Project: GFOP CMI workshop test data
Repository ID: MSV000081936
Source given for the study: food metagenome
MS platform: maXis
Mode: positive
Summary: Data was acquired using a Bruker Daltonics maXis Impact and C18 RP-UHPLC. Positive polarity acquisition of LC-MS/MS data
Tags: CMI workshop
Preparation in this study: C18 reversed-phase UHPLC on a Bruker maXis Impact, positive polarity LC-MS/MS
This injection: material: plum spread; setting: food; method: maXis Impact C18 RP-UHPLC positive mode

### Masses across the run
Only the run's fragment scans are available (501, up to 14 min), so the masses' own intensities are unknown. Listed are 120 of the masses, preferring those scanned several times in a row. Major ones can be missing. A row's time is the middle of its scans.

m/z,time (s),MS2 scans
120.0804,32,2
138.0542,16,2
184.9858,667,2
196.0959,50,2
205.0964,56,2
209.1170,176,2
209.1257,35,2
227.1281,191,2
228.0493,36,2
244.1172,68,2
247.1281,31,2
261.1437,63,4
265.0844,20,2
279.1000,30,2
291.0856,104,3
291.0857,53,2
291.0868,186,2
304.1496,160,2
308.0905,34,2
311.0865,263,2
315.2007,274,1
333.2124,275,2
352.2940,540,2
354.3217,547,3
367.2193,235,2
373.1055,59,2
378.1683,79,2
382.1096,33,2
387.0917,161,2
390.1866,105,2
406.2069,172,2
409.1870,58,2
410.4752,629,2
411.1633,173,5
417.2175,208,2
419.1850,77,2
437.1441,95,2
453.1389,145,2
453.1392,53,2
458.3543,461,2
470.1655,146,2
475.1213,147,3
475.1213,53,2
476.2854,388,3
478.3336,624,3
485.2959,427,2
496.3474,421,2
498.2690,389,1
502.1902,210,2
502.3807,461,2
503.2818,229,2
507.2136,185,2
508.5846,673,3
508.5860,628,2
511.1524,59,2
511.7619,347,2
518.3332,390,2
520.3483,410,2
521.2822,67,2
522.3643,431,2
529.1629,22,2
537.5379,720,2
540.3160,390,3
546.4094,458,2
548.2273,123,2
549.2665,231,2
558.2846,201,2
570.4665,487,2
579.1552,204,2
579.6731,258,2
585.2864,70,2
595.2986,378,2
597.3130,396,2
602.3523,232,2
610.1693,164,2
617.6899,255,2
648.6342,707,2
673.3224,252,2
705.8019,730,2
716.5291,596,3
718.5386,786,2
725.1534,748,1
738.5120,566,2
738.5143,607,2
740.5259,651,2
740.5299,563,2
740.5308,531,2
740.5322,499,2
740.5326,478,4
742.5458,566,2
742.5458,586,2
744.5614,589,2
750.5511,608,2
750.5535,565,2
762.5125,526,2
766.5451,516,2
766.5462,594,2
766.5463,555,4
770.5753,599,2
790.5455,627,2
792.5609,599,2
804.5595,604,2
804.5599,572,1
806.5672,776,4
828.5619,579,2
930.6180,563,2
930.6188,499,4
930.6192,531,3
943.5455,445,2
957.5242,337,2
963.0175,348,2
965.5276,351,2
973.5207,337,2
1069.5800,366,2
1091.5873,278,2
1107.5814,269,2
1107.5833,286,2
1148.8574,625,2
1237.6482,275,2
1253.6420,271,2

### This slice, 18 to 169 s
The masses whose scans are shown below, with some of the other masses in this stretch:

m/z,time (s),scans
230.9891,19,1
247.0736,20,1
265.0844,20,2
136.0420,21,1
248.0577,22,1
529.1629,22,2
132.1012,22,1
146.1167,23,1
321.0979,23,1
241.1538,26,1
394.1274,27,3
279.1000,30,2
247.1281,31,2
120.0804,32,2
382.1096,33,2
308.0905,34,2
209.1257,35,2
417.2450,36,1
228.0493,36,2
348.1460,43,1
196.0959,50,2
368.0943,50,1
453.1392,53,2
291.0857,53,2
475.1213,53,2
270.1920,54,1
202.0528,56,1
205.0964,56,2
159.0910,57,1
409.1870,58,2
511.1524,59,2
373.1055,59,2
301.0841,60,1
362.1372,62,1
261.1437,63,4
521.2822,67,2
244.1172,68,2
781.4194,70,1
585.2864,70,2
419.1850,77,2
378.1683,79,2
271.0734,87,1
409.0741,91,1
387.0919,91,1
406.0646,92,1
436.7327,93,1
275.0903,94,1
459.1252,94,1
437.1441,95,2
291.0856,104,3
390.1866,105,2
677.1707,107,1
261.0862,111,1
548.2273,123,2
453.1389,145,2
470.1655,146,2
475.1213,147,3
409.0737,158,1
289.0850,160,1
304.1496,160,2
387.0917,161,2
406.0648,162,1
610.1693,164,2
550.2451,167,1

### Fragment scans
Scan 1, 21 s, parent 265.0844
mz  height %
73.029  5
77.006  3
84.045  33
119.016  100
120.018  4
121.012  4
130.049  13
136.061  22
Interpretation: [M+H]+ of C9H16N2O5S, probably Glutamyl-S-methylcysteine, CSCC(NC(=O)CCC(N)C(=O)O)C(=O)O. Likely class: Carboxylic acids and derivatives.
Annotated peaks: m/z 73.029 C3H5O2+; m/z 84.045 C4H6NO+; m/z 119.016 C4H7O2S+; m/z 121.012 C3H5O5+; m/z 130.049 C5H8NO3+; m/z 136.061 C4H10NO4+
Ranked candidates for C9H16N2O5S [M+H]+: Glutamyl-S-methylcysteine, CSCC(NC(=O)CCC(N)C(=O)O)C(=O)O (71%); not listed (29%)

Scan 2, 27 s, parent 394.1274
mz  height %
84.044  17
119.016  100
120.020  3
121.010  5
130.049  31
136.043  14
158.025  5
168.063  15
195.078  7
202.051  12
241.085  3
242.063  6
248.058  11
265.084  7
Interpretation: [M+H]+ of C14H23N3O8S, probably CSCC(NC(=O)CCC(NC(=O)CCC(N)C(=O)O)C(=O)O)C(=O)O.
Annotated peaks: m/z 84.044 C4H6NO+; m/z 119.016 C4H7O2S+; m/z 121.010 C7H5S+; m/z 130.049 C5H8NO3+; m/z 136.043 C4H10NO2S+; m/z 158.025 C6H8NO2S+; m/z 195.078 C6H15N2O3S+; m/z 202.051 C8H12NO3S+; m/z 242.063 C5H12N3O8+; m/z 248.058 C9H14NO5S+; m/z 265.084 C9H17N2O5S+
Ranked candidates for C14H23N3O8S [M+H]+: CSCC(NC(=O)CCC(NC(=O)CCC(N)C(=O)O)C(=O)O)C(=O)O (76%); not listed (24%)

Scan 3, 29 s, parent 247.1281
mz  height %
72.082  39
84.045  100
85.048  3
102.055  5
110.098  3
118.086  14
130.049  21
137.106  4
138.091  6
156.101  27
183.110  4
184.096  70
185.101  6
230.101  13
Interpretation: [M+H]+ of C10H18N2O5; best candidate, uncertain: gamma-glutamylvaline, CC(C)C(NC(=O)CCC(N)C(=O)O)C(=O)O.
Annotated peaks: m/z 72.082 C4H10N+; m/z 84.045 C4H6NO+; m/z 102.055 C4H8NO2+; m/z 118.086 C5H12NO2+; m/z 130.049 C5H8NO3+; m/z 138.091 C8H12NO+; m/z 156.101 C8H14NO2+ (C2H5NO3 lost); m/z 184.096 C9H14NO3+ (CH5NO2 lost); m/z 230.101 C10H16NO5+ (NH3 lost)
Ranked candidates for C10H18N2O5 [M+H]+: gamma-glutamylvaline, CC(C)C(NC(=O)CCC(N)C(=O)O)C(=O)O (56%); 2-amino-5-[[(1S)-1-carboxybutyl]amino]-5-oxopentanoic acid, CCCC(NC(=O)CCC(N)C(=O)O)C(=O)O (4%); H-glu-val-oh, CC(C)C(NC(=O)C(N)CCC(=O)O)C(=O)O (3%); not listed (37%)

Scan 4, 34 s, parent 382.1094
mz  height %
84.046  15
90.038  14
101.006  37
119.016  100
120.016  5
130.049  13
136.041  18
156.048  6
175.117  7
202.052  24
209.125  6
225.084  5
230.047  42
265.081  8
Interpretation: C13H24N3O6S2+; most likely C13H23N3O6S2 as [M+H]+. No structure assigned. Likely class: Carboxylic acids and derivatives.
Annotated peaks: m/z 90.038 C3H8NS+; m/z 101.006 C4H5OS+; m/z 119.016 C4H7O2S+; m/z 130.049 C5H8NO3+; m/z 136.041 C4H10NO2S+; m/z 156.048 C7H10NOS+; m/z 202.052 C8H12NO3S+; m/z 230.047 C9H12NO4S+
Ranked candidates for C13H23N3O6S2 [M+H]+: CSCC(N)C(=O)NC(CCC(=O)NC(CSC)C(=O)O)C(=O)O (in silico) (10%); not listed (90%)

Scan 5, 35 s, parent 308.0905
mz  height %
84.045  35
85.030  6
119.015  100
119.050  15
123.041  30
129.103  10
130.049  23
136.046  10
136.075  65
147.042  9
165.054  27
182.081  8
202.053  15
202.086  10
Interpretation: C10H18N3O6S+; most likely C10H17N3O6S as [M+H]+. No structure assigned.
Annotated peaks: m/z 84.045 C4H6NO+; m/z 119.015 C4H7O2S+; m/z 130.049 C5H8NO3+; m/z 136.075 C8H10NO+; m/z 165.054 C9H9O3+; m/z 182.081 C9H12NO3+; m/z 202.053 C8H12NO3S+
Ranked candidates for C10H17N3O6S [M+H]+: CSCC(NC(=O)CCC(NC(N)=O)C(=O)O)C(=O)O (in silico) (15%); not listed (85%)

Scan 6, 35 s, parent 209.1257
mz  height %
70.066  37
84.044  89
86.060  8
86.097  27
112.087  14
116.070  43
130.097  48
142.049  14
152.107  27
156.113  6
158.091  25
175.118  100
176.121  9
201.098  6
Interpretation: By mass alone: 116.070 C5H10NO2+, 86.097 C5H12N+, 86.060 C4H8NO+, 84.044 C4H6NO+, 70.066 C4H8N+.

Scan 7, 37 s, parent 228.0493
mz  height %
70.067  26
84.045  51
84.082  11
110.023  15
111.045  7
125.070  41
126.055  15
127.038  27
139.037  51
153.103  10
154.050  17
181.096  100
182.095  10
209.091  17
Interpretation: Composition C9H10NO6+; not identified further. A better scan would help confirm this. Some main peaks are unassigned, so the spectrum may be mixed.

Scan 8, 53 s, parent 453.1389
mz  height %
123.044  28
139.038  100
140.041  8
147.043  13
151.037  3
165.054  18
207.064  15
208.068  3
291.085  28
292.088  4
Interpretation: [M+H]+ of C21H24O11; a weak lead is Catechin 7-O-glucopyranoside, OCC1OC(Oc2cc(O)c3c(c2)OC(c2ccc(O)c(O)c2)C(O)C3)C(O)C(O)C1O or something close to it.
Annotated peaks: m/z 123.044 C7H7O2+; m/z 139.038 C7H7O3+; m/z 147.043 C9H7O2+; m/z 165.054 C9H9O3+; m/z 207.064 C11H11O4+; m/z 291.085 C15H15O6+
Ranked candidates for C21H24O11 [M+H]+: Catechin 7-O-glucopyranoside, OCC1OC(Oc2cc(O)c3c(c2)OC(c2ccc(O)c(O)c2)C(O)C3)C(O)C(O)C1O (32%); Catechin-5-O-glucoside, OCC1OC(Oc2cc(O)cc3c2CC(O)C(c2ccc(O)c(O)c2)O3)C(O)C(O)C1O (17%); Catechin 4'-O-glucopyranoside, OCC1OC(Oc2ccc(C3Oc4cc(O)cc(O)c4CC3O)cc2O)C(O)C(O)C1O (7%); Catechin 3'-glucoside, OCC1OC(Oc2cc(C3Oc4cc(O)cc(O)c4CC3O)ccc2O)C(O)C(O)C1O (5%); not listed (39%)

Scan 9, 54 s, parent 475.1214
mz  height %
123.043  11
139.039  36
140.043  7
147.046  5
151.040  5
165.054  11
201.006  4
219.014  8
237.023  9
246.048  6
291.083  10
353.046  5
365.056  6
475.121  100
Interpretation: Appears at about the same time as scan 8, and together they fit one molecule, C21H24O11, as [M+H]+ there and [M+Na]+ here. [M+Na]+ of C21H24O11; a weak lead is Catechin 7-O-glucopyranoside, OCC1OC(Oc2cc(O)c3c(c2)OC(c2ccc(O)c(O)c2)C(O)C3)C(O)C(O)C1O or something close to it.
Annotated peaks: m/z 139.039 C7H7O3+; m/z 165.054 C9H9O3+; m/z 219.014 C7H7O8+; m/z 237.023 C7H9O9+; m/z 291.083 C13H16NaO6+; m/z 475.121 C21H24NaO11+ precursor
Ranked candidates for C21H24O11 [M+Na]+: Catechin 7-O-glucopyranoside, OCC1OC(Oc2cc(O)c3c(c2)OC(c2ccc(O)c(O)c2)C(O)C3)C(O)C(O)C1O (16%); Catechin-5-O-glucoside, OCC1OC(Oc2cc(O)cc3c2CC(O)C(c2ccc(O)c(O)c2)O3)C(O)C(O)C1O (14%); Catechin 3-O-glucose, OCC1OC(OC2Cc3c(O)cc(O)cc3OC2c2ccc(O)c(O)c2)C(O)C(O)C1O (7%); not listed (63%)

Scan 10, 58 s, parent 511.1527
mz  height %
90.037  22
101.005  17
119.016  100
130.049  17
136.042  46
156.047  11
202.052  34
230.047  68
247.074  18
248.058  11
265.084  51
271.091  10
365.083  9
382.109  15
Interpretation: C18H31N4O9S2+; most likely C18H30N4O9S2 as [M+H]+. No structure assigned.
Annotated peaks: m/z 90.037 C3H8NS+; m/z 101.005 C4H5OS+; m/z 119.016 C4H7O2S+; m/z 130.049 C5H8NO3+; m/z 136.042 C4H10NO2S+; m/z 156.047 C7H10NOS+; m/z 202.052 C8H12NO3S+; m/z 230.047 C9H12NO4S+; m/z 248.058 C9H14NO5S+; m/z 365.083 C13H21N2O6S2+; m/z 382.109 C13H24N3O6S2+
Ranked candidates for C18H30N4O9S2 [M+H]+: CSCC(NC(=O)CCC(NC(=O)C(CSC)NC(=O)CCC(N)C(=O)O)C(=O)O)C(=O)O (in silico) (20%); not listed (80%)

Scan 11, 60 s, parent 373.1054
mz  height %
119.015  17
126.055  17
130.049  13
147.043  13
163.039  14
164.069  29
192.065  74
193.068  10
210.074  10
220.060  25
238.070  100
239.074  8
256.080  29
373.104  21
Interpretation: Tentative formulas, best first: C15H21N2O7S+ 0.25.

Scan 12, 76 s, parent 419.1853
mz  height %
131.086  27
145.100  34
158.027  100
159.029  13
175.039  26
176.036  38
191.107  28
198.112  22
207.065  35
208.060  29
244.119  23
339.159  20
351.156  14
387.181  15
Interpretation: Ion formula probably C18H28N4NaO6+. This ion alone may not settle the call.
Annotated peaks: m/z 131.086 C10H11+; m/z 145.100 C11H13+; m/z 175.039 C10H7O3+; m/z 191.107 C12H15O2+; m/z 198.112 C10H16NO3+; m/z 208.060 C10H10NO4+; m/z 244.119 C11H18NO5+; m/z 351.156 C17H23N2O6+ (CH5N2Na lost)

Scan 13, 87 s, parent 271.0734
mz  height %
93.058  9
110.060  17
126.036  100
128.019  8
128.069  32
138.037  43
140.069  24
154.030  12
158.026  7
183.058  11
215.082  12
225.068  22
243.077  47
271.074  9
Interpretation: C11H15N2O4S+; most likely C11H14N2O4S as [M+H]+. No structure assigned.
Annotated peaks: m/z 110.060 C6H8NO+; m/z 126.036 C6H8NS+; m/z 128.069 C6H10NO2+; m/z 138.037 C7H8NS+; m/z 140.069 C7H10NO2+; m/z 154.030 C7H8NOS+; m/z 158.026 C6H8NO2S+; m/z 183.058 C8H11N2OS+ (C3H4O3 lost); m/z 225.068 C10H13N2O2S+ (CH2O2 lost); m/z 243.077 C10H15N2O3S+ (CO lost); m/z 271.074 C11H15N2O4S+ precursor

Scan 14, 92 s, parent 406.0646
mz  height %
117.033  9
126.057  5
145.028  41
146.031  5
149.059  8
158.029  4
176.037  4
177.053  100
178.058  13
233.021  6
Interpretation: Tentative formulas, best first: C15H15F3N3O5S+ 0.08.

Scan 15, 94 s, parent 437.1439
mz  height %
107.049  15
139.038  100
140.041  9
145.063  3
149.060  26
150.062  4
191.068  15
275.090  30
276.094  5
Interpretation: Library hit: OCC1OC(Oc2cc(O)c3c(c2)OC(c2ccc(O)cc2)C(O)C3)C(O)C(O)C1O; C21H24O10; [M+H]+. Regioisomers cannot be ruled out by MS2.
Annotated peaks: m/z 107.049 C7H7O+; m/z 139.038 C7H7O3+; m/z 149.060 C9H9O2+; m/z 275.090 C15H15O5+

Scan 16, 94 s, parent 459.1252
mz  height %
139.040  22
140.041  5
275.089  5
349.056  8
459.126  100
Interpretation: Elutes with scan 15, and the two masses fit one molecule, C21H24O10, as [M+H]+ there and [M+Na]+ here. That would make the ion C21H24NaO10+.
Annotated peaks: m/z 139.040 C7H7O3+; m/z 349.056 C16H13O9+; m/z 459.126 C21H24NaO10+ precursor

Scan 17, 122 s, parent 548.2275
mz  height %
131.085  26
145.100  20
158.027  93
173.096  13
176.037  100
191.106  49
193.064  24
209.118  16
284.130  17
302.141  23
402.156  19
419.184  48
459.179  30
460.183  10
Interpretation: Losses from the precursor: C5H7NO3 to 419.184. By mass alone: 131.085 C10H11+. Tentative formulas, best first: C24H39NO11P+ 0.18; C28H38NO8S+ 0.12.

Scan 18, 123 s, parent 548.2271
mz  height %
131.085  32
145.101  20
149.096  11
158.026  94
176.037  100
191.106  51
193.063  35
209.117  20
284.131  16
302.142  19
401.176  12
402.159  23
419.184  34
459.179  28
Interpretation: Losses from the precursor: C5H7NO3 to 419.184. By mass alone: 149.096 C10H13O+, 145.101 C11H13+, 131.085 C10H11+.

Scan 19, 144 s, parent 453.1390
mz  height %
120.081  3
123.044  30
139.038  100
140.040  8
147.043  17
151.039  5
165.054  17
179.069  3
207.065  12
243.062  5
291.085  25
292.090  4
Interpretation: [M+H]+ of C21H24O11; a weak lead is Catechin 7-O-glucopyranoside, OCC1OC(Oc2cc(O)c3c(c2)OC(c2ccc(O)c(O)c2)C(O)C3)C(O)C(O)C1O or something close to it. Likely class: Flavonoids.
Annotated peaks: m/z 123.044 C7H7O2+; m/z 139.038 C7H7O3+; m/z 147.043 C9H7O2+; m/z 151.039 C8H7O3+; m/z 165.054 C9H9O3+; m/z 207.065 C11H11O4+; m/z 291.085 C15H15O6+
Ranked candidates for C21H24O11 [M+H]+: Catechin 7-O-glucopyranoside, OCC1OC(Oc2cc(O)c3c(c2)OC(c2ccc(O)c(O)c2)C(O)C3)C(O)C(O)C1O (31%); Catechin-5-O-glucoside, OCC1OC(Oc2cc(O)cc3c2CC(O)C(c2ccc(O)c(O)c2)O3)C(O)C(O)C1O (17%); Catechin 4'-O-glucopyranoside, OCC1OC(Oc2ccc(C3Oc4cc(O)cc(O)c4CC3O)cc2O)C(O)C(O)C1O (7%); Catechin 3'-glucoside, OCC1OC(Oc2cc(C3Oc4cc(O)cc(O)c4CC3O)ccc2O)C(O)C(O)C1O (5%); not listed (40%)

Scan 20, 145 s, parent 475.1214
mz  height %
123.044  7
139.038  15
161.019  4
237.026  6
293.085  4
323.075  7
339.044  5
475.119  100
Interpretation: Appears at about the same time as scan 19, and together they fit one molecule, C21H24O11, as [M+H]+ there and [M+Na]+ here. [M+Na]+ of C21H24O11; a weak lead is Catechin 7-O-glucopyranoside, OCC1OC(Oc2cc(O)c3c(c2)OC(c2ccc(O)c(O)c2)C(O)C3)C(O)C(O)C1O or something close to it. A better scan would help confirm this.
Annotated peaks: m/z 123.044 C7H7O2+; m/z 339.044 C16H12NaO7+; m/z 475.119 C21H24NaO11+ precursor
Ranked candidates for C21H24O11 [M+Na]+: Catechin 7-O-glucopyranoside, OCC1OC(Oc2cc(O)c3c(c2)OC(c2ccc(O)c(O)c2)C(O)C3)C(O)C(O)C1O (25%); Catechin-5-O-glucoside, OCC1OC(Oc2cc(O)cc3c2CC(O)C(c2ccc(O)c(O)c2)O3)C(O)C(O)C1O (11%); Catechin 3-O-glucose, OCC1OC(OC2Cc3c(O)cc(O)cc3OC2c2ccc(O)c(O)c2)C(O)C(O)C1O (6%); not listed (58%)

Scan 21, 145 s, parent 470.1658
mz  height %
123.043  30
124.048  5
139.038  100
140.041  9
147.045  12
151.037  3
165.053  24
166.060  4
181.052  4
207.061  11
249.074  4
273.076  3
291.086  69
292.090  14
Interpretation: Appears at about the same time as scan 19, and the two masses fit one molecule, C21H24O11, as [M+H]+ there and [M+NH4]+ here. [M+NH4]+ of C21H24O11; a weak lead is Catechin 7-O-glucopyranoside, OCC1OC(Oc2cc(O)c3c(c2)OC(c2ccc(O)c(O)c2)C(O)C3)C(O)C(O)C1O or something close to it.
Annotated peaks: m/z 123.043 C7H7O2+; m/z 139.038 C7H7O3+; m/z 165.053 C9H9O3+; m/z 249.074 C13H13O5+; m/z 291.086 C15H15O6+
Ranked candidates for C21H24O11 [M+NH4]+: Catechin 7-O-glucopyranoside, OCC1OC(Oc2cc(O)c3c(c2)OC(c2ccc(O)c(O)c2)C(O)C3)C(O)C(O)C1O (38%); Catechin 3-O-glucose, OCC1OC(OC2Cc3c(O)cc(O)cc3OC2c2ccc(O)c(O)c2)C(O)C(O)C1O (11%); Catechin-5-O-glucoside, OCC1OC(Oc2cc(O)cc3c2CC(O)C(c2ccc(O)c(O)c2)O3)C(O)C(O)C1O (10%); Catechin 3'-glucoside, OCC1OC(Oc2cc(C3Oc4cc(O)cc(O)c4CC3O)ccc2O)C(O)C(O)C1O (4%); Catechin 4'-O-glucopyranoside, OCC1OC(Oc2ccc(C3Oc4cc(O)cc(O)c4CC3O)cc2O)C(O)C(O)C1O (4%); not listed (33%)

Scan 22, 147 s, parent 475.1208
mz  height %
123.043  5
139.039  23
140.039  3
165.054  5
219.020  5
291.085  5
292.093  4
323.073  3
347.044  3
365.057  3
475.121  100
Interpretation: Comes out with scan 19, and the two masses fit one molecule, C21H24O11, as [M+H]+ there and [M+Na]+ here. [M+Na]+ of C21H24O11; a weak lead is Catechin 7-O-glucopyranoside, OCC1OC(Oc2cc(O)c3c(c2)OC(c2ccc(O)c(O)c2)C(O)C3)C(O)C(O)C1O or something close to it.
Annotated peaks: m/z 139.039 C7H7O3+; m/z 165.054 C9H9O3+; m/z 475.121 C21H24NaO11+ precursor
Ranked candidates for C21H24O11 [M+Na]+: Catechin 7-O-glucopyranoside, OCC1OC(Oc2cc(O)c3c(c2)OC(c2ccc(O)c(O)c2)C(O)C3)C(O)C(O)C1O (16%); Catechin-5-O-glucoside, OCC1OC(Oc2cc(O)cc3c2CC(O)C(c2ccc(O)c(O)c2)O3)C(O)C(O)C1O (14%); Catechin 3-O-glucose, OCC1OC(OC2Cc3c(O)cc(O)cc3OC2c2ccc(O)c(O)c2)C(O)C(O)C1O (7%); not listed (63%)

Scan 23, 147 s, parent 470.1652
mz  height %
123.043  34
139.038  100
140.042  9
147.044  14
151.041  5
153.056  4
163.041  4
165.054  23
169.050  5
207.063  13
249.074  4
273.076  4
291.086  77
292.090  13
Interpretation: Appears at about the same time as scan 19, and together they fit one molecule, C21H24O11, as [M+H]+ there and [M+NH4]+ here. [M+NH4]+ of C21H24O11; a weak lead is Catechin 7-O-glucopyranoside, OCC1OC(Oc2cc(O)c3c(c2)OC(c2ccc(O)c(O)c2)C(O)C3)C(O)C(O)C1O or something close to it. Likely class: Flavonoids.
Annotated peaks: m/z 123.043 C7H7O2+; m/z 139.038 C7H7O3+; m/z 147.044 C9H7O2+; m/z 165.054 C9H9O3+; m/z 169.050 C8H9O4+; m/z 207.063 C11H11O4+; m/z 249.074 C13H13O5+; m/z 273.076 C15H13O5+; m/z 291.086 C15H15O6+
Ranked candidates for C21H24O11 [M+NH4]+: Catechin 7-O-glucopyranoside, OCC1OC(Oc2cc(O)c3c(c2)OC(c2ccc(O)c(O)c2)C(O)C3)C(O)C(O)C1O (38%); Catechin 3-O-glucose, OCC1OC(OC2Cc3c(O)cc(O)cc3OC2c2ccc(O)c(O)c2)C(O)C(O)C1O (11%); Catechin-5-O-glucoside, OCC1OC(Oc2cc(O)cc3c2CC(O)C(c2ccc(O)c(O)c2)O3)C(O)C(O)C1O (10%); Catechin 3'-glucoside, OCC1OC(Oc2cc(C3Oc4cc(O)cc(O)c4CC3O)ccc2O)C(O)C(O)C1O (4%); Catechin 4'-O-glucopyranoside, OCC1OC(Oc2ccc(C3Oc4cc(O)cc(O)c4CC3O)cc2O)C(O)C(O)C1O (4%); not listed (33%)

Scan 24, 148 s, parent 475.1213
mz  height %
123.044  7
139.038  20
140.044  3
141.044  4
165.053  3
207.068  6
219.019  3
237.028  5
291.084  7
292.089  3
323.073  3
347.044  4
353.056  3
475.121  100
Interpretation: Elutes with scan 19, and together they fit one molecule, C21H24O11, as [M+H]+ there and [M+Na]+ here. [M+Na]+ of C21H24O11; a weak lead is Catechin 7-O-glucopyranoside, OCC1OC(Oc2cc(O)c3c(c2)OC(c2ccc(O)c(O)c2)C(O)C3)C(O)C(O)C1O or something close to it. A better scan would help confirm this.
Annotated peaks: m/z 123.044 C7H7O2+; m/z 475.121 C21H24NaO11+ precursor
Ranked candidates for C21H24O11 [M+Na]+: Catechin 7-O-glucopyranoside, OCC1OC(Oc2cc(O)c3c(c2)OC(c2ccc(O)c(O)c2)C(O)C3)C(O)C(O)C1O (25%); Catechin-5-O-glucoside, OCC1OC(Oc2cc(O)cc3c2CC(O)C(c2ccc(O)c(O)c2)O3)C(O)C(O)C1O (11%); Catechin 3-O-glucose, OCC1OC(OC2Cc3c(O)cc(O)cc3OC2c2ccc(O)c(O)c2)C(O)C(O)C1O (6%); not listed (58%)

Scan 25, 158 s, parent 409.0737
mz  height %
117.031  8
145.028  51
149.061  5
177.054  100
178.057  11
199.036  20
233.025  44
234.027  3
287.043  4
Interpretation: [M+Na]+ of C16H18O11: O-Feruloylgalactaric acid, COc1cc(C=CC(=O)OC(C(=O)O)C(O)C(O)C(O)C(=O)O)ccc1O, or an isomer much like it. Likely class: Organooxygen compounds.
Annotated peaks: m/z 117.031 C6H6NaO+; m/z 145.028 C9H5O2+; m/z 177.054 C10H9O3+; m/z 199.036 C10H8NaO3+
Ranked candidates for C16H18O11 [M+Na]+: O-Feruloylgalactaric acid, COc1cc(C=CC(=O)OC(C(=O)O)C(O)C(O)C(O)C(=O)O)ccc1O (43%); not listed (57%)

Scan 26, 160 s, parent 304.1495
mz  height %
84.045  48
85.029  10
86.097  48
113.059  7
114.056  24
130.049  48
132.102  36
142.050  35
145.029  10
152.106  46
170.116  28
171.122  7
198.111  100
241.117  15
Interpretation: C12H22N3O6+; most likely C12H21N3O6 as [M+H]+. No structure assigned. Likely class: Carboxylic acids and derivatives.
Annotated peaks: m/z 84.045 C4H6NO+; m/z 85.029 C4H5O2+; m/z 86.097 C5H12N+; m/z 113.059 C6H9O2+; m/z 114.056 C5H8NO2+; m/z 130.049 C5H8NO3+; m/z 132.102 C6H14NO2+; m/z 142.050 C6H8NO3+; m/z 145.029 C9H5O2+; m/z 152.106 C9H14NO+; m/z 170.116 C9H16NO2+; m/z 198.111 C10H16NO3+; m/z 241.117 C11H17N2O4+ (CH5NO2 lost)

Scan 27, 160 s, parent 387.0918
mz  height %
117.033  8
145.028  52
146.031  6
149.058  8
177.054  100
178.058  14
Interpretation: Appears at about the same time as scan 25, and the two masses fit one molecule, C16H18O11, as [M+Na]+ there and [M+H]+ here. The ion is then C16H19O11+.
Annotated peaks: m/z 117.033 C8H5O+; m/z 145.028 C9H5O2+; m/z 149.058 C9H9O2+; m/z 177.054 C10H9O3+

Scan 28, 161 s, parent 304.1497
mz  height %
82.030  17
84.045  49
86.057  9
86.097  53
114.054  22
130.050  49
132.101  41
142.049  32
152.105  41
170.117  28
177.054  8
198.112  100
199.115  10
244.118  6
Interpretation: C12H22N3O6+; most likely C12H21N3O6 as [M+H]+. No structure assigned. Likely class: Carboxylic acids and derivatives.
Annotated peaks: m/z 84.045 C4H6NO+; m/z 86.097 C5H12N+; m/z 114.054 C5H8NO2+; m/z 130.050 C5H8NO3+; m/z 132.101 C6H14NO2+; m/z 142.049 C6H8NO3+; m/z 170.117 C9H16NO2+; m/z 177.054 C10H9O3+; m/z 198.112 C10H16NO3+; m/z 244.118 C11H18NO5+ (CH4N2O lost)

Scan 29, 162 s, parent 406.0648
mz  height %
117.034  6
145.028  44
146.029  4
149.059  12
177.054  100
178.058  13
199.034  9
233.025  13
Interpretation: Tentative formulas, best first: C20H12N3O7+ 0.08.

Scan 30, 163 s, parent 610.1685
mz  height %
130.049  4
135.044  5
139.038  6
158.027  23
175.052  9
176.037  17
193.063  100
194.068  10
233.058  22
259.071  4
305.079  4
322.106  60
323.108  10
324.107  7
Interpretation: Tentative formulas, best first: C20H37NO18P+ 0.14.

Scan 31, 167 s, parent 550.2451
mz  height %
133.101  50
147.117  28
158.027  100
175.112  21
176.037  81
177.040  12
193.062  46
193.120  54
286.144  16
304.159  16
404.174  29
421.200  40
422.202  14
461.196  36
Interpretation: Losses from the precursor: C5H7NO3 to 421.200. By mass alone: 147.117 C11H15+, 133.101 C10H13+.

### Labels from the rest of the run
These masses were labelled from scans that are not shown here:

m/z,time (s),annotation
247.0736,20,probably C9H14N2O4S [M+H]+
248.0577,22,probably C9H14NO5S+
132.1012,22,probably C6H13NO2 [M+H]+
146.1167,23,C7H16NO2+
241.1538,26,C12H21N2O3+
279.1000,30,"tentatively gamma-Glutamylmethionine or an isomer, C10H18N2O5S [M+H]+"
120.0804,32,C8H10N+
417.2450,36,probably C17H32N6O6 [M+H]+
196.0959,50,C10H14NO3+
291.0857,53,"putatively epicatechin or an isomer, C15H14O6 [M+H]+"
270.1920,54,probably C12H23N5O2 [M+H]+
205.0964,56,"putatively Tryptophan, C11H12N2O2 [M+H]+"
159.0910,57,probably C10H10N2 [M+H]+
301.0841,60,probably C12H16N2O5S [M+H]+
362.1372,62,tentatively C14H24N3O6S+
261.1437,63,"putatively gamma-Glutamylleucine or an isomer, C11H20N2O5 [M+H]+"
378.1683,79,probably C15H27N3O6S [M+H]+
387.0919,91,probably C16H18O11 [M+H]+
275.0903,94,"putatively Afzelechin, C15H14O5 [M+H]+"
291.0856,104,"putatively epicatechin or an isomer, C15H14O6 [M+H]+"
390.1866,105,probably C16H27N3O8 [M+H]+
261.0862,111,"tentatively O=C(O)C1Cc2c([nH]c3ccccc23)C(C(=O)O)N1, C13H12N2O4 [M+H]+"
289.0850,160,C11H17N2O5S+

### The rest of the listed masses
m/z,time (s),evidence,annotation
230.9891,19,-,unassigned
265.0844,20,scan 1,"likely Glutamyl-S-methylcysteine, C9H16N2O5S [M+H]+"
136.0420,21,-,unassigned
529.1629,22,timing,probably [2M+H]+ of the molecule that gives 265.0844 (likely Glutamyl-S-methylcysteine)
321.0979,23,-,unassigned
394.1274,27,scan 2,"likely CSCC(NC(=O)CCC(NC(=O)CCC(N)C(=O)O)C(=O)O)C(=O)O, C14H23N3O8S [M+H]+"
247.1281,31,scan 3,"tentatively gamma-glutamylvaline, C10H18N2O5 [M+H]+"
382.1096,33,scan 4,probably C13H23N3O6S2 [M+H]+
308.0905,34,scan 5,probably C10H17N3O6S [M+H]+
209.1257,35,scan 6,unassigned
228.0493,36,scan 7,probably C9H10NO6+ (the spectrum may be mixed)
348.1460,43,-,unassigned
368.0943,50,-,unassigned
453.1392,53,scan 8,"tentatively Catechin 7-O-glucopyranoside or an isomer, C21H24O11 [M+H]+"
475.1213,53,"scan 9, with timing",probably [M+Na]+ of the molecule that gives 453.1392 (tentatively Catechin 7-O-glucopyranoside or an isomer)
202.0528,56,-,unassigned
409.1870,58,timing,probably [2M+H]+ of the molecule that gives 205.0964 (putatively Tryptophan)
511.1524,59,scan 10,probably C18H30N4O9S2 [M+H]+
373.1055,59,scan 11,unassigned
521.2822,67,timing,probably [2M+H]+ of the molecule that gives 261.1437 (putatively gamma-Glutamylleucine or an isomer)
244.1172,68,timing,probably [M+H-NH3]+ of the molecule that gives 261.1437 (putatively gamma-Glutamylleucine or an isomer)
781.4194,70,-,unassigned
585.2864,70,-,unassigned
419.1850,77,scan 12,tentatively C18H28N4NaO6+
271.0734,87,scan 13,probably C11H14N2O4S [M+H]+
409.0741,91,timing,probably [M+Na]+ of the molecule that gives 387.0919 (C16H18O11)
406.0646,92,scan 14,unassigned
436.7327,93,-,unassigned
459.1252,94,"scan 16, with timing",probably [M+Na]+ of the molecule that gives 437.1441 (C21H24O10)
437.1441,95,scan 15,"putatively OCC1OC(Oc2cc(O)c3c(c2)OC(c2ccc(O)cc2)C(O)C3)C(O)C(O)C1O or an isomer, C21H24O10 [M+H]+"
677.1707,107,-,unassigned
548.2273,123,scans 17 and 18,unassigned
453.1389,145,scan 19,"tentatively Catechin 7-O-glucopyranoside or an isomer, C21H24O11 [M+H]+"
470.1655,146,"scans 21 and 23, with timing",probably [M+NH4]+ of the molecule that gives 453.1389 (tentatively Catechin 7-O-glucopyranoside or an isomer)
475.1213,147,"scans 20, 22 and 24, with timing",probably [M+Na]+ of the molecule that gives 453.1389 (tentatively Catechin 7-O-glucopyranoside or an isomer)
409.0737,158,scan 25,"O-Feruloylgalactaric acid or an isomer, C16H18O11 [M+Na]+"
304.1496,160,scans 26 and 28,probably C12H21N3O6 [M+H]+
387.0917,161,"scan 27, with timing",probably [M+H]+ of the molecule that gives 409.0737 (O-Feruloylgalactaric acid or an isomer)
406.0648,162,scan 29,unassigned
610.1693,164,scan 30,unassigned
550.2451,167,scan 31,unassigned

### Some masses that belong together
- At 20 s, 2 masses probably come from one molecule, likely Glutamyl-S-methylcysteine (C9H16N2O5S): 265.0844 [M+H]+ and 529.1629 [2M+H]+.
- At 53 s, 2 masses probably come from one molecule, tentatively Catechin 7-O-glucopyranoside or an isomer (C21H24O11): 453.1392 [M+H]+ and 475.1213 [M+Na]+.
- At 56 s, 2 masses probably come from one molecule, putatively Tryptophan (C11H12N2O2): 205.0964 [M+H]+ and 409.1870 [2M+H]+.
- At 63 s, 3 masses probably come from one molecule, putatively gamma-Glutamylleucine or an isomer (C11H20N2O5): 261.1437 [M+H]+, 521.2822 [2M+H]+ and 244.1172 [M+H-NH3]+.
- At 91 s, 2 masses probably come from one molecule, C16H18O11: 387.0919 [M+H]+ and 409.0741 [M+Na]+.
- At 95 s, 2 masses probably come from one molecule, putatively OCC1OC(Oc2cc(O)c3c(c2)OC(c2ccc(O)cc2)C(O)C3)C(O)C(O)C1O or an isomer (C21H24O10): 437.1441 [M+H]+ and 459.1252 [M+Na]+.
- At 145 s, 3 masses probably come from one molecule, tentatively Catechin 7-O-glucopyranoside or an isomer (C21H24O11): 453.1389 [M+H]+, 475.1213 [M+Na]+ and 470.1655 [M+NH4]+.
- At 158 s, 2 masses probably come from one molecule, O-Feruloylgalactaric acid or an isomer (C16H18O11): 409.0737 [M+Na]+ and 387.0917 [M+H]+.